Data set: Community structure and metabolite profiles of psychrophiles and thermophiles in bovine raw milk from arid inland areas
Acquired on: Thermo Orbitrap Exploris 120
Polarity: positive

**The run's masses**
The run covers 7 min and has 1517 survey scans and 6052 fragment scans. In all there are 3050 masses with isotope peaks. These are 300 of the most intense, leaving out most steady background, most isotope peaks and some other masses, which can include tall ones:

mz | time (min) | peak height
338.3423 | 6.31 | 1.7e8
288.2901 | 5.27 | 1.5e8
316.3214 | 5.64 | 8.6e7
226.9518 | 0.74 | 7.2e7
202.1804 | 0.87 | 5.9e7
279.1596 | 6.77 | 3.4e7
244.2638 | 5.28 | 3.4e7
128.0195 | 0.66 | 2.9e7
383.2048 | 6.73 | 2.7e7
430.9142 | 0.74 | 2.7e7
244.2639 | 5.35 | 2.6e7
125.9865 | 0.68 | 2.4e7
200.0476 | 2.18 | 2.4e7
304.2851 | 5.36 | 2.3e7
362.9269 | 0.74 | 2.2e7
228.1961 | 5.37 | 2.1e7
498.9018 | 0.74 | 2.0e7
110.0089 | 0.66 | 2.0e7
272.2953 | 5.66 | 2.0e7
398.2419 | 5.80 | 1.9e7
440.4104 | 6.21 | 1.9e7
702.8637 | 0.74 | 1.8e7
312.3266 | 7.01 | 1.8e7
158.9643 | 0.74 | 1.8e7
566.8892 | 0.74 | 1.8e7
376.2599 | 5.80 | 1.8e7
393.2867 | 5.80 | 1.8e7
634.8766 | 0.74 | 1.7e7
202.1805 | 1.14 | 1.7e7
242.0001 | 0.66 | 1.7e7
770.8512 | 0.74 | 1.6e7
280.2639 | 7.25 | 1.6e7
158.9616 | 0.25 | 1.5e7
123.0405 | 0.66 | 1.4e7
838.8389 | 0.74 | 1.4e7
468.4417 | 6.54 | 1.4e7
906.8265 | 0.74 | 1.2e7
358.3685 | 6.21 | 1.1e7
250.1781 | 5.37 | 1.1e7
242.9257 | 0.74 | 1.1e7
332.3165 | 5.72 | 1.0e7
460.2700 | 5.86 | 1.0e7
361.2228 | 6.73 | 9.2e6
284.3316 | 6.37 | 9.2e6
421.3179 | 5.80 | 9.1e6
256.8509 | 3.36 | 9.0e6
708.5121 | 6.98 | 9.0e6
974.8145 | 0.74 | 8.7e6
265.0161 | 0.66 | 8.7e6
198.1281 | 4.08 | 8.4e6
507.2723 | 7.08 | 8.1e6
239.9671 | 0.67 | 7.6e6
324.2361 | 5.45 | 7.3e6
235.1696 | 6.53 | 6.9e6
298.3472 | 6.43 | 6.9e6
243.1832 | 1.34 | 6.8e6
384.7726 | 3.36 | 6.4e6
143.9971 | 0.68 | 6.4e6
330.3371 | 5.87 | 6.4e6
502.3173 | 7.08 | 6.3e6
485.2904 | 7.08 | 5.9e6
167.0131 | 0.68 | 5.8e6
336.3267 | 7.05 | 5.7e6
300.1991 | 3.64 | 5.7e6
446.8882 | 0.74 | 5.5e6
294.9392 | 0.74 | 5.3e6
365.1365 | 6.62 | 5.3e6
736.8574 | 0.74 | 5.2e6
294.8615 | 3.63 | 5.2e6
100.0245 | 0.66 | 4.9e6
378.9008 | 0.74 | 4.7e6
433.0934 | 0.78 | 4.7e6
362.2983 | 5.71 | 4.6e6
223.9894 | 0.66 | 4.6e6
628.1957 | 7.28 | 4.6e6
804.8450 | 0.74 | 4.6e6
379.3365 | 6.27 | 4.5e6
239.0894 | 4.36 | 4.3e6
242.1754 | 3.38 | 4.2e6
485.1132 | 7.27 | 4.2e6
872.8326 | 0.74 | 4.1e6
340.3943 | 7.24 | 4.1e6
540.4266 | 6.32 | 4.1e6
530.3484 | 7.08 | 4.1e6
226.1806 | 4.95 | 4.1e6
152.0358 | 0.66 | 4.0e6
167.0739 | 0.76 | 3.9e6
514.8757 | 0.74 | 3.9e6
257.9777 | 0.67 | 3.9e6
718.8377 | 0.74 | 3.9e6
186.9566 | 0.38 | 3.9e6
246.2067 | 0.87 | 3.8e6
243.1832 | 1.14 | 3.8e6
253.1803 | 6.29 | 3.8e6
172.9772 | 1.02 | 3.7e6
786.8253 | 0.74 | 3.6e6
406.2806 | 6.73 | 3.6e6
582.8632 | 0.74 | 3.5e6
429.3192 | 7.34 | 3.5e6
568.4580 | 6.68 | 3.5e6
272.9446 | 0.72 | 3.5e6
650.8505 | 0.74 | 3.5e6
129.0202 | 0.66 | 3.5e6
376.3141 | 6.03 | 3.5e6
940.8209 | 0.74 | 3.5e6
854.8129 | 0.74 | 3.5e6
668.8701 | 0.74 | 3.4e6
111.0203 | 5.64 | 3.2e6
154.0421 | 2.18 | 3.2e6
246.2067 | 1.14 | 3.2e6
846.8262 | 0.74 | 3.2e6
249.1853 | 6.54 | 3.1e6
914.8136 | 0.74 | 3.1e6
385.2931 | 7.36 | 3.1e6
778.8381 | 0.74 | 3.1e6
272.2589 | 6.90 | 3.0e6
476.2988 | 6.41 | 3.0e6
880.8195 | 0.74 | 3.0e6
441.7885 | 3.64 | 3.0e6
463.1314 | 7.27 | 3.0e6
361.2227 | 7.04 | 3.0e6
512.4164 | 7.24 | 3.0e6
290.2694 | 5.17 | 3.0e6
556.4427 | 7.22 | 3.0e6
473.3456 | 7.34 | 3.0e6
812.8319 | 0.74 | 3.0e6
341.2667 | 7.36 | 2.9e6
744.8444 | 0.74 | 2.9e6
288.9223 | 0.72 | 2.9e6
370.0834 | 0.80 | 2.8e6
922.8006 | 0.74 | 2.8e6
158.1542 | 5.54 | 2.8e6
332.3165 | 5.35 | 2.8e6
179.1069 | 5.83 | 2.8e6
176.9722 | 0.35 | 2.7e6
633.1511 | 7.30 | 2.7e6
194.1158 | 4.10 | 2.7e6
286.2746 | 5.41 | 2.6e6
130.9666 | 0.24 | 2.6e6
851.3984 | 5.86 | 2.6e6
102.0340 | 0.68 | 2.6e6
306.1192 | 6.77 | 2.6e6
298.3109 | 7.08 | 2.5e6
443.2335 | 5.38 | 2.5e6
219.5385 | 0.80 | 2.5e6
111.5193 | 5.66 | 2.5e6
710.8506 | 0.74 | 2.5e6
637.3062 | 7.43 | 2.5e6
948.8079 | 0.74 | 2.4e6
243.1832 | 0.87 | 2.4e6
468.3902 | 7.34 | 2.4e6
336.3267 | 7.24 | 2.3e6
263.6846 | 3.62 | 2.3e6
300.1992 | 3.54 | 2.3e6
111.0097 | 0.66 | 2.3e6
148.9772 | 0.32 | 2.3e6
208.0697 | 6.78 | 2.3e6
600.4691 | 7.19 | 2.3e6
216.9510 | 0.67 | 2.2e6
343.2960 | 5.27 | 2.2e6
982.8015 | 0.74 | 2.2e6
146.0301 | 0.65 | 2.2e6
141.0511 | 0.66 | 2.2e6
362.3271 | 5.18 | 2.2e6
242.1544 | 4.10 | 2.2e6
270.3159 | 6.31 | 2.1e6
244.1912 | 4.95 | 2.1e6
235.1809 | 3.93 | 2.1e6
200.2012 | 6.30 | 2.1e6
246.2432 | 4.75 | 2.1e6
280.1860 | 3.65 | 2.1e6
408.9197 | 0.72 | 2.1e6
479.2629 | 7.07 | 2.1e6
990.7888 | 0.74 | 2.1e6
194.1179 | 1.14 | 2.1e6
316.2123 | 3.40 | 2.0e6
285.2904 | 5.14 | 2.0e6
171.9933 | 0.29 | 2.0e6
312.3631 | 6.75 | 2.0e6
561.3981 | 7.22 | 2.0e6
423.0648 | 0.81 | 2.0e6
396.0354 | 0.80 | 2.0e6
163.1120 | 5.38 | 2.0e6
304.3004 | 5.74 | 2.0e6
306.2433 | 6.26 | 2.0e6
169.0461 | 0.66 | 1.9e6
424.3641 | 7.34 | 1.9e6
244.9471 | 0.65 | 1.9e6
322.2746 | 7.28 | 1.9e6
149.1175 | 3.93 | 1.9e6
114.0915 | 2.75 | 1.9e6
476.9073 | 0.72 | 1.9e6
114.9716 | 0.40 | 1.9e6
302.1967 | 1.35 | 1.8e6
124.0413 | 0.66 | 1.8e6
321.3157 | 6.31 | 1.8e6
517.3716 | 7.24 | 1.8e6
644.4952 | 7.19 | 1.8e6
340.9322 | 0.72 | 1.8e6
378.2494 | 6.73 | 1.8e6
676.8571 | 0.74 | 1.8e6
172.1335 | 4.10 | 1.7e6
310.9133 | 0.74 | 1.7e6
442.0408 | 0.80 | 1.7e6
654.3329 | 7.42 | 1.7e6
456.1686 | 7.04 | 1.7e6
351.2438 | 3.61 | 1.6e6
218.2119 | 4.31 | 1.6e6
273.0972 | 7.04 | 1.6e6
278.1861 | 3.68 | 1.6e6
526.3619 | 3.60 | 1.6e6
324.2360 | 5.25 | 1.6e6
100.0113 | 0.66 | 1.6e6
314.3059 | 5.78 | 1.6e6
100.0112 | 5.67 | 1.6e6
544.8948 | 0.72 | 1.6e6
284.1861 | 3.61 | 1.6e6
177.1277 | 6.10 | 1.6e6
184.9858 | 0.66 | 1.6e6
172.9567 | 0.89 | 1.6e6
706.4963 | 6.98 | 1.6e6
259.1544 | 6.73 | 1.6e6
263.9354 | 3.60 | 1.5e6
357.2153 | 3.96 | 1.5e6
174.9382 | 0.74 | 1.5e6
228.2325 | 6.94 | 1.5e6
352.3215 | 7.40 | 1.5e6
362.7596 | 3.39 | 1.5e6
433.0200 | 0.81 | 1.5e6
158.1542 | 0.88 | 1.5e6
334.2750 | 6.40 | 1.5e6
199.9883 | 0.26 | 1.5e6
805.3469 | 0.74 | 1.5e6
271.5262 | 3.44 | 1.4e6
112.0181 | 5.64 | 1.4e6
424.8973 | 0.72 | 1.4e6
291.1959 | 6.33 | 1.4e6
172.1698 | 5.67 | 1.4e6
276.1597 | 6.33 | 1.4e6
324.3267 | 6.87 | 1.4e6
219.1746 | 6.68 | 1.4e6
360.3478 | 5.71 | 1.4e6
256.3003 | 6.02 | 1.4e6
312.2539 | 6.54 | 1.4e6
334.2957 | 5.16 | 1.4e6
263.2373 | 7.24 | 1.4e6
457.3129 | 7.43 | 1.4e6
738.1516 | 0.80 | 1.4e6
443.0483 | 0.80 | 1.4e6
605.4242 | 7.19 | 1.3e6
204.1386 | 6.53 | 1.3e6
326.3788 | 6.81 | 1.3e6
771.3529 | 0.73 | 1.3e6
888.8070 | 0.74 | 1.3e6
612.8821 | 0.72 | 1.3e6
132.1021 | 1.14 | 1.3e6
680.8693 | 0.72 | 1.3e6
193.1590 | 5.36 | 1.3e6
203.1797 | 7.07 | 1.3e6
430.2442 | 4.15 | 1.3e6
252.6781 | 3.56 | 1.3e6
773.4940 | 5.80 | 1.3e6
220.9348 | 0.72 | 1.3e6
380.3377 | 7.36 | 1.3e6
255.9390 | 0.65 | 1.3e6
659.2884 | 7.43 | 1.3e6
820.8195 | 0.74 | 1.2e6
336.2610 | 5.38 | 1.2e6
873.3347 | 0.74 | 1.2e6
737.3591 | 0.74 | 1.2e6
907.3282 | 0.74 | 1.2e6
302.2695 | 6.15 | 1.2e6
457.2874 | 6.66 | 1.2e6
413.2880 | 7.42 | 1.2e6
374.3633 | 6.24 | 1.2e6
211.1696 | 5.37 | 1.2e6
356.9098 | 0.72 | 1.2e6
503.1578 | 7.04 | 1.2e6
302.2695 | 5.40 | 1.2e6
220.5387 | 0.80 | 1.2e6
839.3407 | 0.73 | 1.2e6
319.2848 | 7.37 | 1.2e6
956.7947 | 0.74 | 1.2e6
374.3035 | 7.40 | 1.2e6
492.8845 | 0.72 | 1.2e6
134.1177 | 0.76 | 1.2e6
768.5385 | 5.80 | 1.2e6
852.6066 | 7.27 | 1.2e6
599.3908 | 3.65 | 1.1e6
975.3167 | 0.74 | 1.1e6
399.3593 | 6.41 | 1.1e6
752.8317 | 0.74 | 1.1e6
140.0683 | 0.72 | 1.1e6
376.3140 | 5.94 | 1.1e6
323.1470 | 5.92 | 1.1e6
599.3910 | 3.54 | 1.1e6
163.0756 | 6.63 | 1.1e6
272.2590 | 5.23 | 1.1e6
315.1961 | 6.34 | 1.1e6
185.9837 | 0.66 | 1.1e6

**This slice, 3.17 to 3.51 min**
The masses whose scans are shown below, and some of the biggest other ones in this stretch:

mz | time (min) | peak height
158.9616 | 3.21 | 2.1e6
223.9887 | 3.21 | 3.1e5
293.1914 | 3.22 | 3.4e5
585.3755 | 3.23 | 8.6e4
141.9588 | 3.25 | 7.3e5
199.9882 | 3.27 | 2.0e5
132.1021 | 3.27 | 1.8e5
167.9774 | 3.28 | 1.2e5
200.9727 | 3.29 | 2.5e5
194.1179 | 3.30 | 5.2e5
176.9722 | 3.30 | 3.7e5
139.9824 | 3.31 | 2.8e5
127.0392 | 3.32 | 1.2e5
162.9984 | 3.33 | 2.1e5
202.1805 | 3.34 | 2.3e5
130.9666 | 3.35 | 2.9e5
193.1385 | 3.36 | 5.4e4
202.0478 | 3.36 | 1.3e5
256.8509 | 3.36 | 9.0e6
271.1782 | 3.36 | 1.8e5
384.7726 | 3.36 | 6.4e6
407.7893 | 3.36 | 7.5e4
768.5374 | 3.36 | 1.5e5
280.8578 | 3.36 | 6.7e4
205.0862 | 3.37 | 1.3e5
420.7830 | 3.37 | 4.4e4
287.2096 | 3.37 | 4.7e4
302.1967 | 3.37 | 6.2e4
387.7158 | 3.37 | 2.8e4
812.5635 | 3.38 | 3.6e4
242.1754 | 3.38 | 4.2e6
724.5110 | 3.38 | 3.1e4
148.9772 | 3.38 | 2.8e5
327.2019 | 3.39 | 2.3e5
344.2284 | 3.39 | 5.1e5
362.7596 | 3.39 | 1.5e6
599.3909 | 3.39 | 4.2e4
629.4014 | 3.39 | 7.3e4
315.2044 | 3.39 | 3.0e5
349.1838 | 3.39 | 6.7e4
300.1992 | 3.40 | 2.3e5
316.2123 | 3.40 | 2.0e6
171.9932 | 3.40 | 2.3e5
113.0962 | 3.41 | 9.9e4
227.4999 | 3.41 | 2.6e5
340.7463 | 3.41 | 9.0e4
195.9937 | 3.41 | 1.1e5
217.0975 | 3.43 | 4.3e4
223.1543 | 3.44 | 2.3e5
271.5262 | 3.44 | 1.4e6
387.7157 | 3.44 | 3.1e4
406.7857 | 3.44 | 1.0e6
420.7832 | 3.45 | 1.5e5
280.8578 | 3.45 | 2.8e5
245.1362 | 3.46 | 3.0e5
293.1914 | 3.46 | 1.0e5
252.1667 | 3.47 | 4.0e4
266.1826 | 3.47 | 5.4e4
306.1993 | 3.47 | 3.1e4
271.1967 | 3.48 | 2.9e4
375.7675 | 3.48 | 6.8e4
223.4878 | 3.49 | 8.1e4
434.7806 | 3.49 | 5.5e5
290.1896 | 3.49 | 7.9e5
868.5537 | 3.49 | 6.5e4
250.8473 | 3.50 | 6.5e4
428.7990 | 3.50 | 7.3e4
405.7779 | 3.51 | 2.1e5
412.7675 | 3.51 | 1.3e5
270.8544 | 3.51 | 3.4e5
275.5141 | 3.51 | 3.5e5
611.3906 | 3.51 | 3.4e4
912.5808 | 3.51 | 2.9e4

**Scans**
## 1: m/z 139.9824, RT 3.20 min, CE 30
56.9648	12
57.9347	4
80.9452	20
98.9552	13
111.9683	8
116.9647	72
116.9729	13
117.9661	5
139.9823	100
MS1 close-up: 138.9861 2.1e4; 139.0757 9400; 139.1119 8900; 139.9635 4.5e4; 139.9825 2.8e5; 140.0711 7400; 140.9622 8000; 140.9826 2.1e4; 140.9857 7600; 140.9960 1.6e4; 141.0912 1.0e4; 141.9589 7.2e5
Likely inorganic or metal-containing ion. Estimated probability 0.80.

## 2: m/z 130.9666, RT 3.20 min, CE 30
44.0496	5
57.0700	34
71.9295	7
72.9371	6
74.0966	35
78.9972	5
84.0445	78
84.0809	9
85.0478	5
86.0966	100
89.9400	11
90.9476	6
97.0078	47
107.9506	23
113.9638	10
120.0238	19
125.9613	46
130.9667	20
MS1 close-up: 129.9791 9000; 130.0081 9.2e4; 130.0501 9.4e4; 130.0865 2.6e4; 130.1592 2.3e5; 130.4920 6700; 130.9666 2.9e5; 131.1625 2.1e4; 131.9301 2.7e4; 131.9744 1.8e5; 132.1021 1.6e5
No confident formula. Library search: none.

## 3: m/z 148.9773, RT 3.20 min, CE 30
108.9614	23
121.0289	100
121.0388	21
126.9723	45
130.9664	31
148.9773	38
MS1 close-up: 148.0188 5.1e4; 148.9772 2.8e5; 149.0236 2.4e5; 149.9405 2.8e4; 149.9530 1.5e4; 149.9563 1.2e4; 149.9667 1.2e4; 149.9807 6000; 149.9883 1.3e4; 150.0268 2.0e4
Reads as iron adduct ion (FeC3H6N2Na+). Estimated probability 0.94. The spectrum may be mixed.

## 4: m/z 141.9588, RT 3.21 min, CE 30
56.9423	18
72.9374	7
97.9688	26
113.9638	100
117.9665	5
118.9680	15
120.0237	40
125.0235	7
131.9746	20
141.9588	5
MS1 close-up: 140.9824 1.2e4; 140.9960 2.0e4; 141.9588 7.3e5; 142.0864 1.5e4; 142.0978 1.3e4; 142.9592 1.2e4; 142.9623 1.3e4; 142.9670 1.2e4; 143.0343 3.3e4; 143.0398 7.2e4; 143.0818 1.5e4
Likely inorganic or metal-containing ion. Estimated probability 0.80.

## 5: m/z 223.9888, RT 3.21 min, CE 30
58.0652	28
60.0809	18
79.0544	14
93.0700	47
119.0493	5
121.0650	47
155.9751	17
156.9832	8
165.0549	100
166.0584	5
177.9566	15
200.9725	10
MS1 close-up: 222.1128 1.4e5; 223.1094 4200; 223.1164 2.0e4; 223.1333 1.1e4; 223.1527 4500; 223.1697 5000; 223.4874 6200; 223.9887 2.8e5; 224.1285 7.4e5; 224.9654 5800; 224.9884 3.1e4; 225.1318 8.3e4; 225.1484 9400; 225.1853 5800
No confident formula. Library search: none. The spectrum may be mixed.

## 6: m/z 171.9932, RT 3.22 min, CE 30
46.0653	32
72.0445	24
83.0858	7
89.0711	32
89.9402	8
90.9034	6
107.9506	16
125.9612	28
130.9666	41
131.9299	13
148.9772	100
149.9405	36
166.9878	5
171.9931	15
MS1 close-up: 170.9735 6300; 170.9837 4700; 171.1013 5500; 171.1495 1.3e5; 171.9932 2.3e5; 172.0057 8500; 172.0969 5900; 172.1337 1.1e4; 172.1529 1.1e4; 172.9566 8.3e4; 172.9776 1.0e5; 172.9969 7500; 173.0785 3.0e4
Likely inorganic or metal-containing ion. Estimated probability 0.80.

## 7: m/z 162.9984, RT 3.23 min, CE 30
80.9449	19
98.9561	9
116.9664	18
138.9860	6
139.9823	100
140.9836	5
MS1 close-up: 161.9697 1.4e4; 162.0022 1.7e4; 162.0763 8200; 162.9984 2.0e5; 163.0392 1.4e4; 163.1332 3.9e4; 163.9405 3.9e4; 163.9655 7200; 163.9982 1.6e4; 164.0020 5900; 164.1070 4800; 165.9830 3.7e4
Likely inorganic or metal-containing ion. Estimated probability 0.80.

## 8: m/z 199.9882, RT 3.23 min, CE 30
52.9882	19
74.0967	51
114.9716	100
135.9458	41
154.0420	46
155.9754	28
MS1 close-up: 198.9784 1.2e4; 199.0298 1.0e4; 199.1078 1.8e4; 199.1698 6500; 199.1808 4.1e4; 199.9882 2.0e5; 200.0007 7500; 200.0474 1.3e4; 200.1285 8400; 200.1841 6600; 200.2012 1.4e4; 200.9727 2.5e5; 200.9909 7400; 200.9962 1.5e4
Likely metal adduct ion. Estimated probability 0.54.

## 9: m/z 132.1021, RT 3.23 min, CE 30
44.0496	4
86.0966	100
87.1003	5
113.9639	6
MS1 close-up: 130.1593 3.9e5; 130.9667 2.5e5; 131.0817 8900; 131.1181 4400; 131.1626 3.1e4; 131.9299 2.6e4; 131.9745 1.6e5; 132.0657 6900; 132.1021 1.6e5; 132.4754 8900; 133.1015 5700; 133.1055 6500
Likely formula C6H13NO2 ([M+H]+, ion C6H14NO2+). Estimated probability 0.97. Class: Carboxylic acids and derivatives.
Ranked candidates for C6H13NO2 [M+H]+: 2-(propylamino)propanoic acid, CCCNC(C)C(=O)O: 0.05; Leucine, CC(C)CC(N)C(=O)O: 0.05; other: 0.90

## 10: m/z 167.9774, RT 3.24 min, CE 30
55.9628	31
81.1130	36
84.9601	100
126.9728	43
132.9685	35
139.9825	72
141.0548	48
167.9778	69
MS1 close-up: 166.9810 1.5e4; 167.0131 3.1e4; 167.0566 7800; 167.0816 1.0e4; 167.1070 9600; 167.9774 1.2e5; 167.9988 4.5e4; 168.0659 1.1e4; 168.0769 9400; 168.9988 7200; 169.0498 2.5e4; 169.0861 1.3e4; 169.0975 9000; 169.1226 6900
Likely inorganic or metal-containing ion. Estimated probability 0.80.

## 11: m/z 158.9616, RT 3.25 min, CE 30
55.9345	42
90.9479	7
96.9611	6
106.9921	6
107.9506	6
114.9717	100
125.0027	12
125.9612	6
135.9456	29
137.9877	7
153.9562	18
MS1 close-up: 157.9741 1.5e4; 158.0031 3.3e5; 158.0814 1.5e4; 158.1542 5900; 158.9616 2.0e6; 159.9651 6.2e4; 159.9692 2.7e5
Likely salt cluster ion. Estimated probability 0.80.

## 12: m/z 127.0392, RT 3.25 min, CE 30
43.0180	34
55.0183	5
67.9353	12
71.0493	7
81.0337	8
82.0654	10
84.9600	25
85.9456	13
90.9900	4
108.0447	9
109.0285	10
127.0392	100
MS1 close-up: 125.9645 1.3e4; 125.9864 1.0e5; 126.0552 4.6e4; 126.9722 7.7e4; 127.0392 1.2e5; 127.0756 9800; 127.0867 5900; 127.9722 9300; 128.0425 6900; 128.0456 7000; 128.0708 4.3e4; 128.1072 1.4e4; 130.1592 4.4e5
Precursor loses H2O to 109.0285, CH2O2 to 81.0337. The ion is C6H7O3+.

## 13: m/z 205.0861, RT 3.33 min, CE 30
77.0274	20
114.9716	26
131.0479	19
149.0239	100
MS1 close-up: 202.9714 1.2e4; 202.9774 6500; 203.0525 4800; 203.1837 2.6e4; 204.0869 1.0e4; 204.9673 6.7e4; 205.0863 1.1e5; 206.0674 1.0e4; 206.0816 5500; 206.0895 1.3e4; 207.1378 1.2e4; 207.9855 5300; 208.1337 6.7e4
Precursor loses C4H8 to 149.0239. Tentative composition C12H13O3+. Estimated probability 0.83.

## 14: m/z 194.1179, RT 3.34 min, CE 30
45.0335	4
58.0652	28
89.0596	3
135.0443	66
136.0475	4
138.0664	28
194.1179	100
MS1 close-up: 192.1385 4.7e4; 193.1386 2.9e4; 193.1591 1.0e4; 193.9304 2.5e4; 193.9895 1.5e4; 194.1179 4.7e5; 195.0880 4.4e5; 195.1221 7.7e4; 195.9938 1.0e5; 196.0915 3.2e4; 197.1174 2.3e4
Precursor loses C3H9N to 135.0443. [M]+ of C11H16NO2; best candidate, uncertain: (4-carboxyphenyl)methyl-trimethylazanium, C[N+](C)(C)Cc1ccc(C(=O)O)cc1. Estimated probability 0.54.
Ranked candidates for C11H16NO2 [M]+: (4-carboxyphenyl)methyl-trimethylazanium, C[N+](C)(C)Cc1ccc(C(=O)O)cc1: 0.54; (3-carboxyphenyl)methyl-trimethylazanium, C[N+](C)(C)Cc1cccc(C(=O)O)c1: 0.06; other: 0.40

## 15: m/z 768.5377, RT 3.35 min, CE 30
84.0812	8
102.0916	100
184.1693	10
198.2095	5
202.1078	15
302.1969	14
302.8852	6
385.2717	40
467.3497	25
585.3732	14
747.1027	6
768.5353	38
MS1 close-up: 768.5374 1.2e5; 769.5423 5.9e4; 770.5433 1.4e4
Low-mass fragments fit 102.0916 C5H12NO+, 84.0812 C5H10N+. No confident formula. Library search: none.

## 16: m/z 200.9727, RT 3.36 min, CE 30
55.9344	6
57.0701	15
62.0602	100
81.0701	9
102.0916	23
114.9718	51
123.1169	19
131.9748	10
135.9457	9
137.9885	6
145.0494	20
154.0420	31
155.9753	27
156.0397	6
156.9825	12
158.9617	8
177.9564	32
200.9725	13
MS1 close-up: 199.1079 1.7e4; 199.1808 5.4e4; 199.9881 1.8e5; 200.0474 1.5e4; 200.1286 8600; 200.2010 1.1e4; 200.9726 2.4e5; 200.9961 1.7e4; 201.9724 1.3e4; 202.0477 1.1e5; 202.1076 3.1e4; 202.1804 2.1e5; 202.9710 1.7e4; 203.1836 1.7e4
Likely inorganic or metal-containing ion. Estimated probability 0.80.

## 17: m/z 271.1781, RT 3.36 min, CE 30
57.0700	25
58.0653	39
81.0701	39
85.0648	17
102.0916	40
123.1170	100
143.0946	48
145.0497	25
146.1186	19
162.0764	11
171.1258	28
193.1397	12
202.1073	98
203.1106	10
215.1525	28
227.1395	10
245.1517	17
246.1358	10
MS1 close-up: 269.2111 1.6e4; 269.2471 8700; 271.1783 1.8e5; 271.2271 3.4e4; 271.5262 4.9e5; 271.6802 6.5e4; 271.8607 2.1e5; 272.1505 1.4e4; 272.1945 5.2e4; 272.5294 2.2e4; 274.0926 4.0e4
Low-mass fragments fit 123.1170 C9H15+, 102.0916 C5H12NO+, 81.0701 C6H9+, 58.0653 C3H8N+, 57.0700 C4H9+. No confident formula. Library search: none. The spectrum may be mixed.

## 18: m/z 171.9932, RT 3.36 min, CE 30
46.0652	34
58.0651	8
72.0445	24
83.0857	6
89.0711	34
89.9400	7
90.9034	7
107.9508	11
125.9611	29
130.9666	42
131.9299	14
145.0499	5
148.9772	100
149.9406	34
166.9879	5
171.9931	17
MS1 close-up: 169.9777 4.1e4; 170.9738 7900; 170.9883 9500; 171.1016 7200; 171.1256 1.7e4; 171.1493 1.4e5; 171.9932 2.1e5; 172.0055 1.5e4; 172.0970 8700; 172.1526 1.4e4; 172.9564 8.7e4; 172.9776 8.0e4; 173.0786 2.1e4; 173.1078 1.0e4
Likely inorganic or metal-containing ion. Estimated probability 0.80.

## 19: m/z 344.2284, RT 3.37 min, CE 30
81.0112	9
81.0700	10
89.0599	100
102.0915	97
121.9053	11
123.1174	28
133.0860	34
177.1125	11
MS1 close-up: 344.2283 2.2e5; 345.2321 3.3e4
The ion is C14H34NO8+. Estimated probability 0.98. Class: Organooxygen compounds.

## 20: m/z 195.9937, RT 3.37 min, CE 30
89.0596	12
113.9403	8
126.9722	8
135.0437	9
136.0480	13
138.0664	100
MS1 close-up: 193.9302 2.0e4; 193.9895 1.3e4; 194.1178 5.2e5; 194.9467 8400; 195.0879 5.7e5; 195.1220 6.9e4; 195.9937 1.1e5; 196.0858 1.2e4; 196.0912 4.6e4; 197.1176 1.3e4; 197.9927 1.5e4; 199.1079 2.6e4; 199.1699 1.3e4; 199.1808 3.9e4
Likely inorganic or metal-containing ion. A better scan would help confirm this. Estimated probability 0.78.

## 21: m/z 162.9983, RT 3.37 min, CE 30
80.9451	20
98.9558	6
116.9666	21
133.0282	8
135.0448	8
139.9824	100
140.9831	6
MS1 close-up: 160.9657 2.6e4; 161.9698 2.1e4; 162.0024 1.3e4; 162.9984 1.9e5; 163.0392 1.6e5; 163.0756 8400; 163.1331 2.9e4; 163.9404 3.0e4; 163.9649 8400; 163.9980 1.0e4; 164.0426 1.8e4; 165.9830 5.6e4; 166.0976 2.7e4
Likely inorganic or metal-containing ion. Estimated probability 0.80. The spectrum may be mixed.

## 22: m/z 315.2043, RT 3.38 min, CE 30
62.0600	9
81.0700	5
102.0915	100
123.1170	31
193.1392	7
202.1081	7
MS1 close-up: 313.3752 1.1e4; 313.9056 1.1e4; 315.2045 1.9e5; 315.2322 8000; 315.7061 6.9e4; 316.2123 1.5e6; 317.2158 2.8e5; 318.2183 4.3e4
Low-mass fragments fit 123.1170 C9H15+, 102.0915 C5H12NO+, 62.0600 C2H8NO+. No confident formula. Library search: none.

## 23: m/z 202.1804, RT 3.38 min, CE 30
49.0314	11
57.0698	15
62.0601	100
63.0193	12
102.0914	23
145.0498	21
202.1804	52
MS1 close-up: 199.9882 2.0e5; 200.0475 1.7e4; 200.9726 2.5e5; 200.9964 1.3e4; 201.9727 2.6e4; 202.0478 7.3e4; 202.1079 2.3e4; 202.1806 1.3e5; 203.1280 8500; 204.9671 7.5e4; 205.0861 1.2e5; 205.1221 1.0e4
[M+H]+ of C11H23NO2, probably 4-Hydroxy-1-(2-hydroxyethyl)-2,2,6,6-tetramethylpiperidine, CC1(C)CC(O)CC(C)(C)N1CCO. Estimated probability 0.80.
Ranked candidates for C11H23NO2 [M+H]+: 4-Hydroxy-1-(2-hydroxyethyl)-2,2,6,6-tetramethylpiperidine, CC1(C)CC(O)CC(C)(C)N1CCO: 0.80; other: 0.20

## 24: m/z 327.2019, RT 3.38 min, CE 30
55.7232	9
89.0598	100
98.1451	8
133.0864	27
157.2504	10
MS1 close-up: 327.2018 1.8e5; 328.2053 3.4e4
Appears at about the same time as scan 19, and the two masses fit one molecule, C14H30O8, as [M+NH4]+ there and [M+H]+ here. Best structure, with high confidence: heptaethylene glycol, OCCOCCOCCOCCOCCOCCOCCO (C14H30O8, [M+H]+). Estimated probability 0.94. Class: Organooxygen compounds.
Ranked candidates for C14H30O8 [M+H]+: heptaethylene glycol, OCCOCCOCCOCCOCCOCCOCCO: 0.94; other: 0.06

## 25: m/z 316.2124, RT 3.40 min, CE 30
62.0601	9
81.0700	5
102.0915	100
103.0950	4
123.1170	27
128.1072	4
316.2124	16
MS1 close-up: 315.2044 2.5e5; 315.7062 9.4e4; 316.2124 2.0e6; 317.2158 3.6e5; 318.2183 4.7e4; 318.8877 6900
Likely formula C16H29NO5 ([M+H]+, ion C16H30NO5+). Estimated probability 0.91. Class: Fatty Acyls.
Ranked candidates for C16H29NO5 [M+H]+: COC(=O)CCC(=O)OCCN1C(C)(C)CC(O)CC1(C)C: 0.11; CC1(C)CC(OC(=O)CCCC(=O)O)CC(C)(C)N1CCO (in silico): 0.03; COC(=O)CCC(=O)OC1CC(C)(C)N(CCO)C(C)(C)C1 (in silico): 0.03; other: 0.83

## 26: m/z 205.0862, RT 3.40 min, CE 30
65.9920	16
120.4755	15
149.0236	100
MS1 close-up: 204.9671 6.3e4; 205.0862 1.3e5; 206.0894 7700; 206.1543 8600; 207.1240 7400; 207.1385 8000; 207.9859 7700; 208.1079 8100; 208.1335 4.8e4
Precursor loses C4H8 to 149.0236. The ion is C12H13O3+. A better scan would help confirm this. Estimated probability 0.98.
Ranked candidates for C12H14O4 [M+H-H2O]+: Monobutyl phthalate, CCCCOC(=O)c1ccccc1C(=O)O: 0.13; other: 0.87

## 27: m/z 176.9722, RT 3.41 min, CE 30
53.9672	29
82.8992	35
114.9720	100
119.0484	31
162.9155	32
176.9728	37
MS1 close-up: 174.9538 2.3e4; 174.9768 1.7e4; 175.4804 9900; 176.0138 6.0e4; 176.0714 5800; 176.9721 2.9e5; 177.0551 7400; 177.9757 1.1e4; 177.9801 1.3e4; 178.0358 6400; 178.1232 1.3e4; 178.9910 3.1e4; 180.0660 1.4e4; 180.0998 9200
Likely inorganic or metal-containing ion. Estimated probability 0.65.

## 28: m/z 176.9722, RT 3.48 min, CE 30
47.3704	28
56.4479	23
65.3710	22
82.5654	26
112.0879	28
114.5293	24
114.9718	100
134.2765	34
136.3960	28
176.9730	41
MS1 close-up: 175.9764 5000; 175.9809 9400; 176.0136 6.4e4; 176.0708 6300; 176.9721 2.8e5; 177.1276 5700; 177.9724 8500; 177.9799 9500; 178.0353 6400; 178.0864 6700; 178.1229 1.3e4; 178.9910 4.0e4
Likely inorganic or metal-containing ion. A better scan would help confirm this. Estimated probability 0.78.

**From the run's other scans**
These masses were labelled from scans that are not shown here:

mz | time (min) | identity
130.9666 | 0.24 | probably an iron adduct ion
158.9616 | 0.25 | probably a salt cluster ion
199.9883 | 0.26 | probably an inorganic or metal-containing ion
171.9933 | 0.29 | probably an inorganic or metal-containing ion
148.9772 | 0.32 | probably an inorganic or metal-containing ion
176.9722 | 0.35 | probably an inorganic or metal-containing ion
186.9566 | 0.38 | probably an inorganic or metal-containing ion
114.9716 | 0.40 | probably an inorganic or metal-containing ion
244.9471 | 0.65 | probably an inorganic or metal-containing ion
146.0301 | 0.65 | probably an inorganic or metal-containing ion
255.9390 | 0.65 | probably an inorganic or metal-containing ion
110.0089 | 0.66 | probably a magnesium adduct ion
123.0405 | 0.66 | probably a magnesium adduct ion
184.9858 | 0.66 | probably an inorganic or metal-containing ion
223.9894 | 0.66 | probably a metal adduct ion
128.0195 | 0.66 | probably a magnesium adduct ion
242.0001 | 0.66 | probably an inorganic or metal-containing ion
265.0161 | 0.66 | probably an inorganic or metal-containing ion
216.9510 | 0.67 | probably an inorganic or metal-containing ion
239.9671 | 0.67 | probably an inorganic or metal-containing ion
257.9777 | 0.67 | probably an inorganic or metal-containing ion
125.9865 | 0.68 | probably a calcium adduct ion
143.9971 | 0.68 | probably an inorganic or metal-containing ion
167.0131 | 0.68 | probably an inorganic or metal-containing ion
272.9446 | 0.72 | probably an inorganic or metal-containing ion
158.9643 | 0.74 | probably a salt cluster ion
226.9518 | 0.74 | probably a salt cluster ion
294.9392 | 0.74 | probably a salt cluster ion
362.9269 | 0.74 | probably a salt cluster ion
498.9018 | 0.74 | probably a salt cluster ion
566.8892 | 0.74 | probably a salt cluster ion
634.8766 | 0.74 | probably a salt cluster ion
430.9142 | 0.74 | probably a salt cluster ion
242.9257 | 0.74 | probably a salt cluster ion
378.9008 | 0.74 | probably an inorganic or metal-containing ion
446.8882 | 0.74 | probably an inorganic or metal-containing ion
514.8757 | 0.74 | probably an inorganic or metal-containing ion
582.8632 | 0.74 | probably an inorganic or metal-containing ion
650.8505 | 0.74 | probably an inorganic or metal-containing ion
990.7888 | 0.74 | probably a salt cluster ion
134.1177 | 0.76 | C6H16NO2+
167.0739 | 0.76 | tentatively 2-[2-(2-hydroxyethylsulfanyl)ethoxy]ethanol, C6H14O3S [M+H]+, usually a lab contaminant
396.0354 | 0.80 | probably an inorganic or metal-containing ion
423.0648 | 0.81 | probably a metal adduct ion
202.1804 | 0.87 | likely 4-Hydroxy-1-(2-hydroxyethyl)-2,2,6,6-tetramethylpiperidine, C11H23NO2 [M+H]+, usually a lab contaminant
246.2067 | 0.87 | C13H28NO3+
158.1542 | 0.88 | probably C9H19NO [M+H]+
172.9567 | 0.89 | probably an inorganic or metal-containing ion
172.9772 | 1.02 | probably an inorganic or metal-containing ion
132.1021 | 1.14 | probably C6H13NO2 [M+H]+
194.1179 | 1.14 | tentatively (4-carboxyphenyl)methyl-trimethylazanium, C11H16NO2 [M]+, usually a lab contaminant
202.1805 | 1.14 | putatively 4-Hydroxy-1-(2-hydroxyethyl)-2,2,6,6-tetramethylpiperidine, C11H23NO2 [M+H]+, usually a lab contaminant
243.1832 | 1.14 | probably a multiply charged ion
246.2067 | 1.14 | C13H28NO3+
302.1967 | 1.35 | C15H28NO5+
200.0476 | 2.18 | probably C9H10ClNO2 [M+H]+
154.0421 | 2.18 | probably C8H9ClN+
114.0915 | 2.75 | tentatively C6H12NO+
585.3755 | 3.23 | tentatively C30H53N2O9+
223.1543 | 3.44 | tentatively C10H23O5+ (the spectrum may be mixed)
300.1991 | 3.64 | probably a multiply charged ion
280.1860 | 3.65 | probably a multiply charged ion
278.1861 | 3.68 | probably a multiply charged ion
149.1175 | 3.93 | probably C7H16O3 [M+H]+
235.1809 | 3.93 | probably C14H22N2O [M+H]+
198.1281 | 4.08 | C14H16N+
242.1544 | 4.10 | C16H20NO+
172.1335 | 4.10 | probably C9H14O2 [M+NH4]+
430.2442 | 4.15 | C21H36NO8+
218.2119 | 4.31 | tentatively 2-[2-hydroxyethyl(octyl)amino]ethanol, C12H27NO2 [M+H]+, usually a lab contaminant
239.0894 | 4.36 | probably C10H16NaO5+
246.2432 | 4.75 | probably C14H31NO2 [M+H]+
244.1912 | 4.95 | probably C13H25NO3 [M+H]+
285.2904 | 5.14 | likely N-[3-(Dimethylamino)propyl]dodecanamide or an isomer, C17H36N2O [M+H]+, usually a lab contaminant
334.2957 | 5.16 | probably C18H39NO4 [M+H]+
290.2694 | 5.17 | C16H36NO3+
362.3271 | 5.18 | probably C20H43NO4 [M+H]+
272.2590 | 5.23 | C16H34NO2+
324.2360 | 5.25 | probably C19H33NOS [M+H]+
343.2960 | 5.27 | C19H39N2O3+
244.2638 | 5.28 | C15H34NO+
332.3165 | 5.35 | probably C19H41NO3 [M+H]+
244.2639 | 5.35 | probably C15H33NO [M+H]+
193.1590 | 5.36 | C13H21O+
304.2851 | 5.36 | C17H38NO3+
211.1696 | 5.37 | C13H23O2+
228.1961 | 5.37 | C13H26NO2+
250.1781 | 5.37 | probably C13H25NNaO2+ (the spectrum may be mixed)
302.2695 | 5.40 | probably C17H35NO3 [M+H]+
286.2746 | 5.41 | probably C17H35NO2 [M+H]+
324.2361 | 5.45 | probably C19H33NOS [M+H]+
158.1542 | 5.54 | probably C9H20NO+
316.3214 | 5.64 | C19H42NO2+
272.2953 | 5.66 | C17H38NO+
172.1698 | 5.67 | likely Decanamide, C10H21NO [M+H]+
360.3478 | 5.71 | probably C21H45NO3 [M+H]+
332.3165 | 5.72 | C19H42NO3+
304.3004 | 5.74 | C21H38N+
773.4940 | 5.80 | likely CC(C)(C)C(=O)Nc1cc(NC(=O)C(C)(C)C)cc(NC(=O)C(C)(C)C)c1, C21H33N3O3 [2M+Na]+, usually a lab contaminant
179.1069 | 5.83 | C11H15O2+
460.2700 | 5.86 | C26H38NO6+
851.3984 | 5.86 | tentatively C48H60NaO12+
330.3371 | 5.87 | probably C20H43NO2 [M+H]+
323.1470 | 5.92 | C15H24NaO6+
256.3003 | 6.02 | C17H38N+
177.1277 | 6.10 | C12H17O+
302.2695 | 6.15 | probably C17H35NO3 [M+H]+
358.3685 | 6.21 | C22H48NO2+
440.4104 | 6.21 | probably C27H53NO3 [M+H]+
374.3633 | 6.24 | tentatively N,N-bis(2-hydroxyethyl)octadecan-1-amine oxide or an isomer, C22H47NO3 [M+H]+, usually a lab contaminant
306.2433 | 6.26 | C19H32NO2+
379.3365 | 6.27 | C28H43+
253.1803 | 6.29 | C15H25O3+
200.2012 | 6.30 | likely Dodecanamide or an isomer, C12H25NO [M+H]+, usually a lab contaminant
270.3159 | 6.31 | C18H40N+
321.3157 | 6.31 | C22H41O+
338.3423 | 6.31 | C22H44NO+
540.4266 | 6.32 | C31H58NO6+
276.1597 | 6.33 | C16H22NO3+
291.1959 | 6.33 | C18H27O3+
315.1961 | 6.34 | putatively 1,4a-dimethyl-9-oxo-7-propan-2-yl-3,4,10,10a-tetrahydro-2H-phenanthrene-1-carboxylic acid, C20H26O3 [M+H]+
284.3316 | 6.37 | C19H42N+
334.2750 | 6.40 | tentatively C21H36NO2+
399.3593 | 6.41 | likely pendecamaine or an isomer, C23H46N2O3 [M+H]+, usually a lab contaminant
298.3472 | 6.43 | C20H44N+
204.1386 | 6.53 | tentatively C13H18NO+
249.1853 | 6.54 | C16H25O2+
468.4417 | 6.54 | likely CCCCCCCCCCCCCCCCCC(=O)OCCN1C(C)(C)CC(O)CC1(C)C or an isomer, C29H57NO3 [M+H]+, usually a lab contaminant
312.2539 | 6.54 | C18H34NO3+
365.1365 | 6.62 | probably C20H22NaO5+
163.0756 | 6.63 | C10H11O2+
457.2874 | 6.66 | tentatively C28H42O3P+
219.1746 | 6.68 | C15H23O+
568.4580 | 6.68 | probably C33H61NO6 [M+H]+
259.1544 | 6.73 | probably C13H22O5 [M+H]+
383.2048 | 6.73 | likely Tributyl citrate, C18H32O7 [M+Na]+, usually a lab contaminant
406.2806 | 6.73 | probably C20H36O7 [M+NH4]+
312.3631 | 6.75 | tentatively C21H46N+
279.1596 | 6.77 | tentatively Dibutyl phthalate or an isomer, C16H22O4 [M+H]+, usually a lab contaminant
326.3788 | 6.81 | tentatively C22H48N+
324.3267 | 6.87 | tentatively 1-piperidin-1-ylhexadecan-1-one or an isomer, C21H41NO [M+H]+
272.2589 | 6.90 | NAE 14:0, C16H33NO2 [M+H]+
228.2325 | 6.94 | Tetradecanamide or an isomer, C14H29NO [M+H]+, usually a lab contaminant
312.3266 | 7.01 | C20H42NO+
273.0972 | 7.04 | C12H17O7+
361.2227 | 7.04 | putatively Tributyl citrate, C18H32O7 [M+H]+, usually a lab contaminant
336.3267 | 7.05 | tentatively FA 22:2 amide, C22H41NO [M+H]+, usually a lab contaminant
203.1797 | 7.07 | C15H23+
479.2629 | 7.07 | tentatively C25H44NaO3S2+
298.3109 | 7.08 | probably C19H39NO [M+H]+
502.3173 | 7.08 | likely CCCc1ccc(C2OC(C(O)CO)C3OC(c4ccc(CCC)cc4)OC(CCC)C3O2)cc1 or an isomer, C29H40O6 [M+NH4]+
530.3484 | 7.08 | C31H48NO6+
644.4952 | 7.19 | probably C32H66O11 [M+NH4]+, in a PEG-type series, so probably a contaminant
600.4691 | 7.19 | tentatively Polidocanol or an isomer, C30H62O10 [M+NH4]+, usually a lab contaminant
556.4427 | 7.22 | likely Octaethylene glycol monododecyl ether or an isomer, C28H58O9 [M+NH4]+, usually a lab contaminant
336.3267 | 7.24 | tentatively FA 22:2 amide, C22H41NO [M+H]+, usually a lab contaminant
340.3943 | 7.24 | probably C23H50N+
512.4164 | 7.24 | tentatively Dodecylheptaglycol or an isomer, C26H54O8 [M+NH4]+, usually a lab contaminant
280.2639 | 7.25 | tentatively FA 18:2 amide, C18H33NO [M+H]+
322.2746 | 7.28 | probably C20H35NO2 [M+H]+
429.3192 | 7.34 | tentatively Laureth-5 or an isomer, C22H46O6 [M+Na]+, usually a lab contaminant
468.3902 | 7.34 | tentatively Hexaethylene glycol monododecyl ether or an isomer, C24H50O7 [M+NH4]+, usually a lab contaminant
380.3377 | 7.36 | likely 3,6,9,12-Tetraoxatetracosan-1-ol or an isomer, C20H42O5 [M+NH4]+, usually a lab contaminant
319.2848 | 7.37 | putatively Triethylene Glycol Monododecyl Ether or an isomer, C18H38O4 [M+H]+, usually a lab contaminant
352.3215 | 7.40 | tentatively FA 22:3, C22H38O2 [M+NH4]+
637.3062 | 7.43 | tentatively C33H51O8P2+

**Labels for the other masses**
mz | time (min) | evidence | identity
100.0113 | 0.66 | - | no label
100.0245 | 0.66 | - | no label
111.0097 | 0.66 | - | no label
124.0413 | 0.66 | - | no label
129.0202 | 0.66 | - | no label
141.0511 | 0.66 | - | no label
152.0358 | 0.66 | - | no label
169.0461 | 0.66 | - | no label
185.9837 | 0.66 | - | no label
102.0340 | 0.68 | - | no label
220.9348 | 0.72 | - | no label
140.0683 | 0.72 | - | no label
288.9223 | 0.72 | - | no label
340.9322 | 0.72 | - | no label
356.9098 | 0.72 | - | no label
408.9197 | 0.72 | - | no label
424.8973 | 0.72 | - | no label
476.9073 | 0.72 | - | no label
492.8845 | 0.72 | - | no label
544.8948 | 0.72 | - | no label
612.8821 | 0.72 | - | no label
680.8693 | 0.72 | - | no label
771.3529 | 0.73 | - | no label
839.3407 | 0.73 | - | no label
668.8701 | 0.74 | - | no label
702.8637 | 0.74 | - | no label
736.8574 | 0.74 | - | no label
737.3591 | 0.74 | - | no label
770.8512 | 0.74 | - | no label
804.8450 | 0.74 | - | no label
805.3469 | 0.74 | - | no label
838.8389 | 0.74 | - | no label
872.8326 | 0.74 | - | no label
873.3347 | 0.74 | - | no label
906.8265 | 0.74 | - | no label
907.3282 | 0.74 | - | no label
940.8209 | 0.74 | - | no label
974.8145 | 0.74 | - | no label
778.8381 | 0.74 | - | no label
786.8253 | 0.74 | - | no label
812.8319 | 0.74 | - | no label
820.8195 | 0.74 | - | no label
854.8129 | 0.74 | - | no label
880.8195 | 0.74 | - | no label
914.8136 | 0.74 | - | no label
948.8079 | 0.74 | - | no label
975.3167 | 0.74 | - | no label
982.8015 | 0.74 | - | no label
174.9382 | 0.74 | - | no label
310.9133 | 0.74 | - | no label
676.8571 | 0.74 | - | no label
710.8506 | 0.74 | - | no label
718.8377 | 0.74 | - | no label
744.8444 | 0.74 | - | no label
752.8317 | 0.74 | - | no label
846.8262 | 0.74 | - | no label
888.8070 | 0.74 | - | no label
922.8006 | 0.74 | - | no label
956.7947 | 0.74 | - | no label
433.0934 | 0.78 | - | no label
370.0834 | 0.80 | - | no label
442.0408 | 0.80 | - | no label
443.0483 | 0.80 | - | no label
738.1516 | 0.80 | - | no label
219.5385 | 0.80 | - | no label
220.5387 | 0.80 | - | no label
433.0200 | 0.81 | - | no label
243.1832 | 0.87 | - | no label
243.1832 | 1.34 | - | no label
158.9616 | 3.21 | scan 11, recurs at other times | probably a salt cluster ion (perhaps background, or a peak's tail)
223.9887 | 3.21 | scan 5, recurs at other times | no label (perhaps background, or a peak's tail)
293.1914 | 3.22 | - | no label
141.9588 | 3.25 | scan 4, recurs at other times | probably an inorganic or metal-containing ion (perhaps background, or a peak's tail)
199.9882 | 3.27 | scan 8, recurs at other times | probably a metal adduct ion (perhaps background, or a peak's tail)
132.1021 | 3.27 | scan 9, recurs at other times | probably C6H13NO2 [M+H]+ (perhaps background, or a peak's tail)
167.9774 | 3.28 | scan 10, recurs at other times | probably an inorganic or metal-containing ion (perhaps background, or a peak's tail)
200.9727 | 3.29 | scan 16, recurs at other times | probably an inorganic or metal-containing ion (perhaps background, or a peak's tail)
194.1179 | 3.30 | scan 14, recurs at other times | tentatively (4-carboxyphenyl)methyl-trimethylazanium, C11H16NO2 [M]+, usually a lab contaminant (perhaps background, or a peak's tail)
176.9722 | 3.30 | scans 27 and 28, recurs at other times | probably an inorganic or metal-containing ion (perhaps background, or a peak's tail)
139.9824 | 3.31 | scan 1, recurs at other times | probably an inorganic or metal-containing ion (perhaps background, or a peak's tail)
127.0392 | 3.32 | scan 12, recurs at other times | probably C6H7O3+ (perhaps background, or a peak's tail)
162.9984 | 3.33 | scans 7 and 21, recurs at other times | probably an inorganic or metal-containing ion (perhaps background, or a peak's tail)
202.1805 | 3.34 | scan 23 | likely 4-Hydroxy-1-(2-hydroxyethyl)-2,2,6,6-tetramethylpiperidine, C11H23NO2 [M+H]+, usually a lab contaminant
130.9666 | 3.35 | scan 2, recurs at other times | no label (perhaps background, or a peak's tail)
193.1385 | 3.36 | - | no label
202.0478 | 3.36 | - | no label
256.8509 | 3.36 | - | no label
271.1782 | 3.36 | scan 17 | no label
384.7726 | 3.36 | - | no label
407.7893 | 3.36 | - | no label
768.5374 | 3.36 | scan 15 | no label
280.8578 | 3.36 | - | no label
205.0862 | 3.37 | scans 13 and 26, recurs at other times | tentatively C12H13O3+ (perhaps background, or a peak's tail)
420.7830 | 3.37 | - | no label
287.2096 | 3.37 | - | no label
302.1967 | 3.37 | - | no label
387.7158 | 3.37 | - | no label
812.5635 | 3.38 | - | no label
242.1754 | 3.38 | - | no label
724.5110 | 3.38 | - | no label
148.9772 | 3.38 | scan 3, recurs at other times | probably an iron adduct ion (perhaps background, or a peak's tail)
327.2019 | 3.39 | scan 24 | heptaethylene glycol, C14H30O8 [M+H]+, usually a lab contaminant
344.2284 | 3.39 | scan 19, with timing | probably [M+NH4]+ of the molecule that gives 327.2019 (heptaethylene glycol), usually a lab contaminant
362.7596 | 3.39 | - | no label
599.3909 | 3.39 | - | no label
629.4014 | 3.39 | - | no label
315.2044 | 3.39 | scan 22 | no label
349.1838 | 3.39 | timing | probably [M+Na]+ of the molecule that gives 327.2019 (heptaethylene glycol), usually a lab contaminant
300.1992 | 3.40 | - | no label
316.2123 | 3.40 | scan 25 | probably C16H29NO5 [M+H]+
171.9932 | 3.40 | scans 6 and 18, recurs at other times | probably an inorganic or metal-containing ion (perhaps background, or a peak's tail)
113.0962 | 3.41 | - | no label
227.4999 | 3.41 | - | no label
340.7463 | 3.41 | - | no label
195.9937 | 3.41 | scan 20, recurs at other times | probably an inorganic or metal-containing ion (perhaps background, or a peak's tail)
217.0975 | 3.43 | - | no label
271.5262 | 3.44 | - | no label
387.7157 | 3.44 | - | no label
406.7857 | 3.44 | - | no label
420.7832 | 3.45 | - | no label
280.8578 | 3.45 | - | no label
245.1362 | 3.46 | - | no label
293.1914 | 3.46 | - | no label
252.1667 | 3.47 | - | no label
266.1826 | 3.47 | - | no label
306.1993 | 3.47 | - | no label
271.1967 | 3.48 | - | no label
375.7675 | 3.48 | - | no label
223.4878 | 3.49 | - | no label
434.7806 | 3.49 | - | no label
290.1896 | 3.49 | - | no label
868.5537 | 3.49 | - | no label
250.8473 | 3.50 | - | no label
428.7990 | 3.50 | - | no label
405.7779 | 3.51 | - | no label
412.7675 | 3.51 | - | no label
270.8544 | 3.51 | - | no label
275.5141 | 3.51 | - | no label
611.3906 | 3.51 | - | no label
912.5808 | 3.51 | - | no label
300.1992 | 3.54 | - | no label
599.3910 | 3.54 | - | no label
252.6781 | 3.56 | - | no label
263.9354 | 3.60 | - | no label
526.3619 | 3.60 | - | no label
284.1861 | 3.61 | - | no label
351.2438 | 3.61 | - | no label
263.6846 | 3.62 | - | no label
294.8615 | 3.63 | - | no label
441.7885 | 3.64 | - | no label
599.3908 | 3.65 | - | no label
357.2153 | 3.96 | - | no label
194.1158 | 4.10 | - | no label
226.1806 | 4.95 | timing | probably [M+H-H2O]+ of the molecule that gives 244.1912 (C13H25NO3)
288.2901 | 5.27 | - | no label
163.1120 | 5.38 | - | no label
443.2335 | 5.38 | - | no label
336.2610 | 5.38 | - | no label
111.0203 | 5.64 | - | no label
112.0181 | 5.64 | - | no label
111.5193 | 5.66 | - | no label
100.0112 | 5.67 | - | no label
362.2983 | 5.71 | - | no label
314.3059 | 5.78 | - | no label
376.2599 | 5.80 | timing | probably [M+H]+ of the molecule that gives 773.4940 (C21H33N3O3), usually a lab contaminant
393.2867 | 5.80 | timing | probably [M+NH4]+ of the molecule that gives 773.4940 (C21H33N3O3), usually a lab contaminant
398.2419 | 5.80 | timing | probably [M+Na]+ of the molecule that gives 773.4940 (C21H33N3O3), usually a lab contaminant
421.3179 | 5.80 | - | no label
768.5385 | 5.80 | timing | probably [2M+NH4]+ of the molecule that gives 773.4940 (C21H33N3O3), usually a lab contaminant
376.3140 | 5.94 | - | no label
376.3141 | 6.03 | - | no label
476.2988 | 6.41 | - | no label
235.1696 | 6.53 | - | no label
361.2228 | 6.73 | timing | probably [M+H]+ of the molecule that gives 383.2048 (likely Tributyl citrate), usually a lab contaminant
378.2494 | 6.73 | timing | probably [M+NH4]+ of the molecule that gives 383.2048 (likely Tributyl citrate), usually a lab contaminant
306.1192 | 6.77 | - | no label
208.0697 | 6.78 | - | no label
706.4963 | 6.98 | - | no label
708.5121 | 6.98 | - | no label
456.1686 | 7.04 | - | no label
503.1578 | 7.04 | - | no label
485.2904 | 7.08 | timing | probably [M+H]+ of the molecule that gives 502.3173 (C29H40O6)
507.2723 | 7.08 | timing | probably [M+Na]+ of the molecule that gives 502.3173 (C29H40O6)
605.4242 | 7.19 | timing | probably [M+Na]+ of the molecule that gives 600.4691 (tentatively Polidocanol or an isomer), usually a lab contaminant
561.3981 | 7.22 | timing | probably [M+Na]+ of the molecule that gives 556.4427 (likely Octaethylene glycol monododecyl ether or an isomer), usually a lab contaminant
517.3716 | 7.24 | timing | probably [M+Na]+ of the molecule that gives 512.4164 (tentatively Dodecylheptaglycol or an isomer), usually a lab contaminant
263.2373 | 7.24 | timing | probably [M+H-NH3]+ of the molecule that gives 280.2639 (tentatively FA 18:2 amide)
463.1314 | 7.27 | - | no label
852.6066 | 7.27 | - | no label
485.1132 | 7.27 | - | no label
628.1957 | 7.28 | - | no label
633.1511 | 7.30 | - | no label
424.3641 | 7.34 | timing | probably [M+NH4]+ of the molecule that gives 429.3192 (tentatively Laureth-5 or an isomer), usually a lab contaminant
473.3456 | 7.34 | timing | probably [M+Na]+ of the molecule that gives 468.3902 (tentatively Hexaethylene glycol monododecyl ether or an isomer), usually a lab contaminant
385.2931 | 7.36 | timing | probably [M+Na]+ of the molecule that gives 380.3377 (likely 3,6,9,12-Tetraoxatetracosan-1-ol or an isomer), usually a lab contaminant
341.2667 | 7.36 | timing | probably [M+Na]+ of the molecule that gives 319.2848 (putatively Triethylene Glycol Monododecyl Ether or an isomer), usually a lab contaminant
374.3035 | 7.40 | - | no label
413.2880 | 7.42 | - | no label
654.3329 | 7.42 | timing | probably [M+NH4]+ of the molecule that gives 637.3062 (tentatively C33H50O8P2)
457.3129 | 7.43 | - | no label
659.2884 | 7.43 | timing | probably [M+Na]+ of the molecule that gives 637.3062 (tentatively C33H50O8P2)

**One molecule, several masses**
- At 3.39 min, 3 masses probably come from one molecule, heptaethylene glycol (C14H30O8), usually a lab contaminant: 327.2019 [M+H]+, 349.1838 [M+Na]+ and 344.2284 [M+NH4]+.
- At 4.95 min, 2 masses probably come from one molecule, C13H25NO3: 244.1912 [M+H]+ and 226.1806 [M+H-H2O]+.
- At 5.80 min, 5 masses probably come from one molecule, likely CC(C)(C)C(=O)Nc1cc(NC(=O)C(C)(C)C)cc(NC(=O)C(C)(C)C)c1 (C21H33N3O3), usually a lab contaminant: 773.4940 [2M+Na]+, 376.2599 [M+H]+, 398.2419 [M+Na]+, 393.2867 [M+NH4]+ and 768.5385 [2M+NH4]+.
- At 6.73 min, 3 masses probably come from one molecule, likely Tributyl citrate (C18H32O7), usually a lab contaminant: 383.2048 [M+Na]+, 361.2228 [M+H]+ and 378.2494 [M+NH4]+.
- At 7.08 min, 3 masses probably come from one molecule, likely CCCc1ccc(C2OC(C(O)CO)C3OC(c4ccc(CCC)cc4)OC(CCC)C3O2)cc1 or an isomer (C29H40O6): 502.3173 [M+NH4]+, 485.2904 [M+H]+ and 507.2723 [M+Na]+.
- At 7.19 min, 2 masses probably come from one molecule, tentatively Polidocanol or an isomer (C30H62O10), usually a lab contaminant: 600.4691 [M+NH4]+ and 605.4242 [M+Na]+.
- At 7.22 min, 2 masses probably come from one molecule, likely Octaethylene glycol monododecyl ether or an isomer (C28H58O9), usually a lab contaminant: 556.4427 [M+NH4]+ and 561.3981 [M+Na]+.
- At 7.24 min, 2 masses probably come from one molecule, tentatively Dodecylheptaglycol or an isomer (C26H54O8), usually a lab contaminant: 512.4164 [M+NH4]+ and 517.3716 [M+Na]+.
- At 7.25 min, 2 masses probably come from one molecule, tentatively FA 18:2 amide (C18H33NO): 280.2639 [M+H]+ and 263.2373 [M+H-NH3]+.
- At 7.34 min, 2 masses probably come from one molecule, tentatively Laureth-5 or an isomer (C22H46O6), usually a lab contaminant: 429.3192 [M+Na]+ and 424.3641 [M+NH4]+.
- At 7.34 min, 2 masses probably come from one molecule, tentatively Hexaethylene glycol monododecyl ether or an isomer (C24H50O7), usually a lab contaminant: 468.3902 [M+NH4]+ and 473.3456 [M+Na]+.
- At 7.36 min, 2 masses probably come from one molecule, likely 3,6,9,12-Tetraoxatetracosan-1-ol or an isomer (C20H42O5), usually a lab contaminant: 380.3377 [M+NH4]+ and 385.2931 [M+Na]+.
- At 7.37 min, 2 masses probably come from one molecule, putatively Triethylene Glycol Monododecyl Ether or an isomer (C18H38O4), usually a lab contaminant: 319.2848 [M+H]+ and 341.2667 [M+Na]+.
- At 7.43 min, 3 masses probably come from one molecule, C33H50O8P2: 637.3062 [M+H]+, 659.2884 [M+Na]+ and 654.3329 [M+NH4]+.